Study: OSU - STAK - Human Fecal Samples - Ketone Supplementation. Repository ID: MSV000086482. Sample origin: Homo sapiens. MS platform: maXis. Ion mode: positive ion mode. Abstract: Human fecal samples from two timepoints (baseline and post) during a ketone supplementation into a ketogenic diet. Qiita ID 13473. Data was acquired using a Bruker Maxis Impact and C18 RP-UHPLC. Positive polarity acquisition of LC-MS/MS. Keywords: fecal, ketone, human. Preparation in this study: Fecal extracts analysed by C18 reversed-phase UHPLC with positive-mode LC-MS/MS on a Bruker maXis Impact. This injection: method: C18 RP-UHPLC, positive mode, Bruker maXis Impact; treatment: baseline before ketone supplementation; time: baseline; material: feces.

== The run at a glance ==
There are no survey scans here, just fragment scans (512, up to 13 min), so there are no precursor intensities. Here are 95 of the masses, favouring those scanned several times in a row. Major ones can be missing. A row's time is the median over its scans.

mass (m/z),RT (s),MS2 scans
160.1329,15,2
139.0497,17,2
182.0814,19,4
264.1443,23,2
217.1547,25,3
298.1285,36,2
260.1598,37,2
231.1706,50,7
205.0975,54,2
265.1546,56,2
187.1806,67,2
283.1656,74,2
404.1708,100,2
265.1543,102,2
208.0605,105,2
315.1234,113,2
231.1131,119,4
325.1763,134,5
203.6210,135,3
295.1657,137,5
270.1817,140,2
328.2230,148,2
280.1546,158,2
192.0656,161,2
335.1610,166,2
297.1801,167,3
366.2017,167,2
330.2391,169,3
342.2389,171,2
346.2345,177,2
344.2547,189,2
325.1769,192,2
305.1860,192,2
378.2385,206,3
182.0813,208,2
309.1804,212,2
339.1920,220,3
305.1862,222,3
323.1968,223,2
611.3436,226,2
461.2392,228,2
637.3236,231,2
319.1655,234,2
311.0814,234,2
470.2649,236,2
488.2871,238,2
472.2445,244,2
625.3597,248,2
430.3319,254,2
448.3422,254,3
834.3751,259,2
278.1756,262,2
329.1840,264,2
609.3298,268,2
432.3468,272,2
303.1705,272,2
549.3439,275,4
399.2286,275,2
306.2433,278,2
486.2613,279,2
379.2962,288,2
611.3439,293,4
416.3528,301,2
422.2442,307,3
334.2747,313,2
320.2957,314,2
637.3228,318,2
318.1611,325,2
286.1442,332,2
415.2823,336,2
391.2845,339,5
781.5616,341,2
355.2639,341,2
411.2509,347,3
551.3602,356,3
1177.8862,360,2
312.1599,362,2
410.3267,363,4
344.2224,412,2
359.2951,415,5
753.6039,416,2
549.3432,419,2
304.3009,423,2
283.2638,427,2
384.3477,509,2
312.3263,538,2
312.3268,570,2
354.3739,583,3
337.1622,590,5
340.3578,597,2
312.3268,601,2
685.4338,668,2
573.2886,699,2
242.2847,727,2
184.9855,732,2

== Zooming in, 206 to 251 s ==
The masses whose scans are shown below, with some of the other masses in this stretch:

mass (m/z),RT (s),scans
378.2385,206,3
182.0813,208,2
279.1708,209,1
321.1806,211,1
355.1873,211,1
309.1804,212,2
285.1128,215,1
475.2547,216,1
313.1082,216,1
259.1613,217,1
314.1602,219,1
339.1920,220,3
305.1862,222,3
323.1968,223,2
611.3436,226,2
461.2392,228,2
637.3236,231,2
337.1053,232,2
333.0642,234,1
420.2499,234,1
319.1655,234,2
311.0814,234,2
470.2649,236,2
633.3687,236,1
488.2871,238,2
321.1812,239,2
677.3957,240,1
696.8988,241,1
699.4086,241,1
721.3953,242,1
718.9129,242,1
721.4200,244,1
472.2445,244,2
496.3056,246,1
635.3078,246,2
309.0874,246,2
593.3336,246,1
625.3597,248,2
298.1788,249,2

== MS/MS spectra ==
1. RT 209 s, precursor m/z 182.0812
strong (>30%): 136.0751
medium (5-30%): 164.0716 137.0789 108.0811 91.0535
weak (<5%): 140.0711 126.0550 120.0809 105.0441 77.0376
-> Fragment formulas: 136.0751 C8H10NO+, 120.0809 C8H10N+, 108.0811 C7H10N+, 91.0535 C7H7+. Ion C9H12NO3+, likely [M+H]+ of C9H11NO3; structure open.

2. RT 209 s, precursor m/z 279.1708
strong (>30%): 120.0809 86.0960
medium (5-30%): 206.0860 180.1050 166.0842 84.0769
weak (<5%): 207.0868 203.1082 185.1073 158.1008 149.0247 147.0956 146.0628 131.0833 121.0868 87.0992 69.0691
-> Composition C15H23N2O3+; not identified further. May be an in-source fragment.

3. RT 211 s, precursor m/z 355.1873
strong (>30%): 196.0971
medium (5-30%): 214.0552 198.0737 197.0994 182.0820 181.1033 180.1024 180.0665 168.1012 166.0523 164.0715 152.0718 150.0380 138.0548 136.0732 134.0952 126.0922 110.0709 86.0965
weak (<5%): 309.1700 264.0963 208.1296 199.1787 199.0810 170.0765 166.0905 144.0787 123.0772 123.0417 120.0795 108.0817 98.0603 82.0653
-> By mass alone: 110.0709 C5H8N3+, 86.0965 C5H12N+. Often a marker: 86.0965 (leucine or isoleucine immonium); isomers are possible.

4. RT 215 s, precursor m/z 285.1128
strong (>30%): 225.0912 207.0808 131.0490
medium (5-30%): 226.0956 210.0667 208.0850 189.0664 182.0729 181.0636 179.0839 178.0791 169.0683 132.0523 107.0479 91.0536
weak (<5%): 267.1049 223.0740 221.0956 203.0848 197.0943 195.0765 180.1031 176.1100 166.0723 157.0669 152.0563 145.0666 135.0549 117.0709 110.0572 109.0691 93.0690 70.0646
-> Fragments: 225.0912 C15H13O2+, 223.0740 C15H11O2+, 207.0808 C15H11O+, 181.0636 C13H9O+, 131.0490 C9H7O+, 91.0536 C7H7+. Composition C17H17O4+; not identified further.

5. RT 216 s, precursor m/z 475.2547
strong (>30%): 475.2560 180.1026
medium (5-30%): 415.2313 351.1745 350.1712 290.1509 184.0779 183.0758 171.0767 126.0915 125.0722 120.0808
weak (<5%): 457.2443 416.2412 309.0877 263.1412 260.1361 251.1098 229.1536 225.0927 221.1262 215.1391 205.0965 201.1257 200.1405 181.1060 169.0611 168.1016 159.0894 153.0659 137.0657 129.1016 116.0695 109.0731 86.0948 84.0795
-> Mass differences fit C2H4O2 to 415.2313. By mass alone: 126.0915 C7H12NO+, 120.0808 C8H10N+, 116.0695 C5H10NO2+.

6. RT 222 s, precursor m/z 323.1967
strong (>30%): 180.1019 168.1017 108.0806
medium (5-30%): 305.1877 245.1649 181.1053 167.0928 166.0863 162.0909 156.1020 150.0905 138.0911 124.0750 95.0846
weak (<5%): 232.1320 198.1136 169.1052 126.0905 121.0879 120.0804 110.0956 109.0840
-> Fragment formulas: 245.1649 C15H21N2O+, 180.1019 C10H14NO2+, 168.1017 C9H14NO2+, 166.0863 C9H12NO2+, 138.0911 C8H12NO+, 108.0806 C7H10N+. Ion formula probably C17H27N2O4+.

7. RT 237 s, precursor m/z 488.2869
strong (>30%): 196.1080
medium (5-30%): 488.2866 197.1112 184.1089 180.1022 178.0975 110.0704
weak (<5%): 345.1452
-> By mass alone: 110.0704 C5H8N3+. Candidate ion formulas, none certain: C25H38N5O5+ 0.09.

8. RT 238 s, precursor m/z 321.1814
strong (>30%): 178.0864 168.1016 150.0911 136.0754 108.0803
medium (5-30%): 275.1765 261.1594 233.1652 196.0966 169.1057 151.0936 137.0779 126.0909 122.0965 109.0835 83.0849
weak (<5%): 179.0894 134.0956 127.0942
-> Assigned ions: 150.0911 C9H12NO+, 136.0754 C8H10NO+. Composition C17H25N2O4+; not identified further.

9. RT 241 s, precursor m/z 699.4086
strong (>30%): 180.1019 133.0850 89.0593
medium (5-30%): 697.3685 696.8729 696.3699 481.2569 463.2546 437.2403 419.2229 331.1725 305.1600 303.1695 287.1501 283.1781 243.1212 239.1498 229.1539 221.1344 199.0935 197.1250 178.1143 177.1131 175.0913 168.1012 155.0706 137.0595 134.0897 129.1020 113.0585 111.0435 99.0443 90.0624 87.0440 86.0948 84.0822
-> By mass alone: 155.0706 C8H11O3+, 99.0443 C5H7O2+, 89.0593 C4H9O2+, 87.0440 C4H7O2+. Often a marker: 89.0593 (polyethylene glycol unit); isomers are possible.

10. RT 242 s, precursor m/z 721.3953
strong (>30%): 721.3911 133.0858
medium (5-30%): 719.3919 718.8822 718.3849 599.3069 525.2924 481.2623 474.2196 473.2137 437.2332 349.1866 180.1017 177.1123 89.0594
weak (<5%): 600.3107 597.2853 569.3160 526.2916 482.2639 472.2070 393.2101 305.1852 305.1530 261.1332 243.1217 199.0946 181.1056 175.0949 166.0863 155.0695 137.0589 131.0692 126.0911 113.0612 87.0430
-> Peaks explained: 569.3160 C39H41N2O2+, 525.2924 C30H41N2O6+, 481.2623 C35H33N2+, 349.1866 C17H25N4O4+, 180.1017 C10H14NO2+, 155.0695 C8H11O3+. Ion formula probably C43H53N4O6+. Likely class: Ibogan-type alkaloids.

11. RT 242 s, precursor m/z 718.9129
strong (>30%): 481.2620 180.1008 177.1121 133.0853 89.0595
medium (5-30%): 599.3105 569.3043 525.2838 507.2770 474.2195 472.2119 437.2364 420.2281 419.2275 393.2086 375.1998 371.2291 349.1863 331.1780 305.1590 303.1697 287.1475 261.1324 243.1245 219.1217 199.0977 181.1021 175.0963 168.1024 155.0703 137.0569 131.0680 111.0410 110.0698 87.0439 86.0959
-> By mass alone: 168.1024 C9H14NO2+, 155.0703 C8H11O3+, 89.0595 C4H9O2+, 87.0439 C4H7O2+, 86.0959 C5H12N+. Often a marker: 89.0595 (polyethylene glycol unit); isomers are possible.

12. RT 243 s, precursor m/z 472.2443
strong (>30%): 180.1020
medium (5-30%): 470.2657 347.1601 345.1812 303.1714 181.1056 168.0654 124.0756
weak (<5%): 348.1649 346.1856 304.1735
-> By mass alone: 168.0654 C8H10NO3+, 124.0756 C7H10NO+.

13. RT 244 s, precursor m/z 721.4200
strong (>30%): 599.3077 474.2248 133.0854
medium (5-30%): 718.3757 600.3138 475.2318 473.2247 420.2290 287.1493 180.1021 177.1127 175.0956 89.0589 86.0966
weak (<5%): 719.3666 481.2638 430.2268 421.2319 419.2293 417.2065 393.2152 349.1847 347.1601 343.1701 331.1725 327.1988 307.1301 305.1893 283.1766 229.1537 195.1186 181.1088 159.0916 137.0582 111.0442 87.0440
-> By mass alone: 89.0589 C4H9O2+, 86.0966 C5H12N+. Often a marker: 89.0589 (polyethylene glycol unit); isomers are possible.

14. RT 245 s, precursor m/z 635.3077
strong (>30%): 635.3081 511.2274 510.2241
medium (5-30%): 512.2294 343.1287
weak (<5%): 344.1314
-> Ion C34H43N4O8+, likely [M+H]+ of C34H42N4O8; structure open. Likely class: Tetrapyrroles and derivatives. This scan alone may not settle the call.

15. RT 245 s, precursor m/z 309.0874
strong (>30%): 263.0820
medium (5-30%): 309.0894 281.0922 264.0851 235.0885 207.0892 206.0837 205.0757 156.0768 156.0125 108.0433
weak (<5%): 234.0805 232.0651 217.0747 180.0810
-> Mass differences fit CO to 281.0922, CH2O2 to 263.0820. Peaks explained: 281.0922 C16H13N2O3+, 263.0820 C16H11N2O2+, 108.0433 C6H6NO+. Likely Flazin, O=C(O)c1cc2c([nH]c3ccccc32)c(-c2ccc(CO)o2)n1 (C17H12N2O4, [M+H]+). Likely class: Harmala alkaloids.
Possible structures for C17H12N2O4 [M+H]+ (probability): Flazin, O=C(O)c1cc2c([nH]c3ccccc32)c(-c2ccc(CO)o2)n1 (0.80); other (0.20)

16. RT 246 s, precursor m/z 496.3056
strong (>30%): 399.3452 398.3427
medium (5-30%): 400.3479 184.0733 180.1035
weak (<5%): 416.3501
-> Ion formula probably C27H46NO5S+. Likely class: Steroids and steroid derivatives.

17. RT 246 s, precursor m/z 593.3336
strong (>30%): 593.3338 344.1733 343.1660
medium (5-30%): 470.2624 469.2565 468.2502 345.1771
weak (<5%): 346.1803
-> Fragment formulas: 469.2565 C28H37O6+, 343.1660 C19H23N2O4+. Ion C33H45N4O6+, likely [M+H]+ of C33H44N4O6; structure open. Likely class: Tetrapyrroles and derivatives.
Possible structures for C33H44N4O6 [M+H]+ (probability): CCC1=C(C)C(=O)NC1CC1=NC(=Cc2[nH]c(CC3NC(=O)C(CC)C3C)c(C)c2CCC(=O)O)C(CCC(=O)O)=C1C (in silico) (0.12); CCC=C(C)C(Cc1[nH]c(C=C2N=C(CC3NC(=O)C(C)=C3CC)C(C)=C2CCC(=O)O)c(CCC(=O)O)c1C)NC=O (0.04); other (0.84)

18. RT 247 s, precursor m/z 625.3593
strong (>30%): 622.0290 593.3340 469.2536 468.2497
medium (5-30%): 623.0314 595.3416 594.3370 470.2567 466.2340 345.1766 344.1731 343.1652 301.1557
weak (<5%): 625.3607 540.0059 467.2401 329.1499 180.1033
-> Assigned product ions: 593.3340 C33H45N4O6+, 468.2497 C26H34N3O5+, 467.2401 C28H35O6+, 466.2340 C26H32N3O5+, 343.1652 C19H23N2O4+, 301.1557 C17H21N2O3+. Ion C34H49N4O7+, likely [M+H]+ of C34H48N4O7; structure open. Likely class: Tetrapyrroles and derivatives.

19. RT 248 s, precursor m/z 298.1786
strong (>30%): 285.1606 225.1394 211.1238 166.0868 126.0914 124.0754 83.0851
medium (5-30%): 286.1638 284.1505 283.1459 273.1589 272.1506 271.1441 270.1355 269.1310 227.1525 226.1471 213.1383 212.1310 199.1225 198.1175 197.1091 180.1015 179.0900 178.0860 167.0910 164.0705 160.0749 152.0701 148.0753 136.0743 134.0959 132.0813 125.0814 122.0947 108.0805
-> By mass alone: 166.0868 C9H12NO2+, 134.0959 C9H12N+, 126.0914 C7H12NO+, 108.0805 C7H10N+, 83.0851 C6H11+.

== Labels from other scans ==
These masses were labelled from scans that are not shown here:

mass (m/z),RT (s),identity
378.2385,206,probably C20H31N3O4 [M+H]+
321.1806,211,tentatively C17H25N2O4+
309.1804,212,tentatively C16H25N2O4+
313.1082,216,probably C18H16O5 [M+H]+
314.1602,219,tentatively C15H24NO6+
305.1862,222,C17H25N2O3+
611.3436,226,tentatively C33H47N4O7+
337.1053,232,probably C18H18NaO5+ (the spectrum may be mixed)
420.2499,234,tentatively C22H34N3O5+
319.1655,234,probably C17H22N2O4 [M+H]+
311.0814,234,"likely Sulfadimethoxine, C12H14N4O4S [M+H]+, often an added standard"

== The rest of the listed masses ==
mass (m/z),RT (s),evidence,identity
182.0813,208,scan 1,probably C9H11NO3 [M+H]+
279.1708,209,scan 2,probably C15H23N2O3+
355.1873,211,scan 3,unassigned
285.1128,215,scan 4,C17H17O4+
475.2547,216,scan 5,unassigned
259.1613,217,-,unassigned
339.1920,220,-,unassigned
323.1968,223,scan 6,tentatively C17H27N2O4+
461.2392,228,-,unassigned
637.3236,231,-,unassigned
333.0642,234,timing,"probably [M+Na]+ of the molecule that gives 311.0814 (likely Sulfadimethoxine), often an added standard"
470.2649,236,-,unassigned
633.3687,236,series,"likely a PEG-type polymer or detergent, one of a series 44.026 Da apart in neutral mass"
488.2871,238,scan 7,unassigned
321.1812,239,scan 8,C17H25N2O4+
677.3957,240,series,"likely a PEG-type polymer or detergent, one of a series 44.026 Da apart in neutral mass"
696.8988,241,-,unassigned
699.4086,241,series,"likely a PEG-type polymer or detergent, one of a series 44.026 Da apart in neutral mass"
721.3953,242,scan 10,tentatively C43H53N4O6+
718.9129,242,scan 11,unassigned
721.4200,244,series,"likely a PEG-type polymer or detergent, one of a series 44.026 Da apart in neutral mass"
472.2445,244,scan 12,unassigned
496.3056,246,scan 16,tentatively C27H46NO5S+
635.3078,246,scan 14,probably C34H42N4O8 [M+H]+
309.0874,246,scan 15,"likely Flazin, C17H12N2O4 [M+H]+"
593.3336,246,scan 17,probably C33H44N4O6 [M+H]+
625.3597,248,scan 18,probably C34H48N4O7 [M+H]+
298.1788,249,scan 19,unassigned

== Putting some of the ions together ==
- At 234 s, 2 masses probably come from one molecule, likely Sulfadimethoxine (C12H14N4O4S), often an added standard: 311.0814 [M+H]+ and 333.0642 [M+Na]+.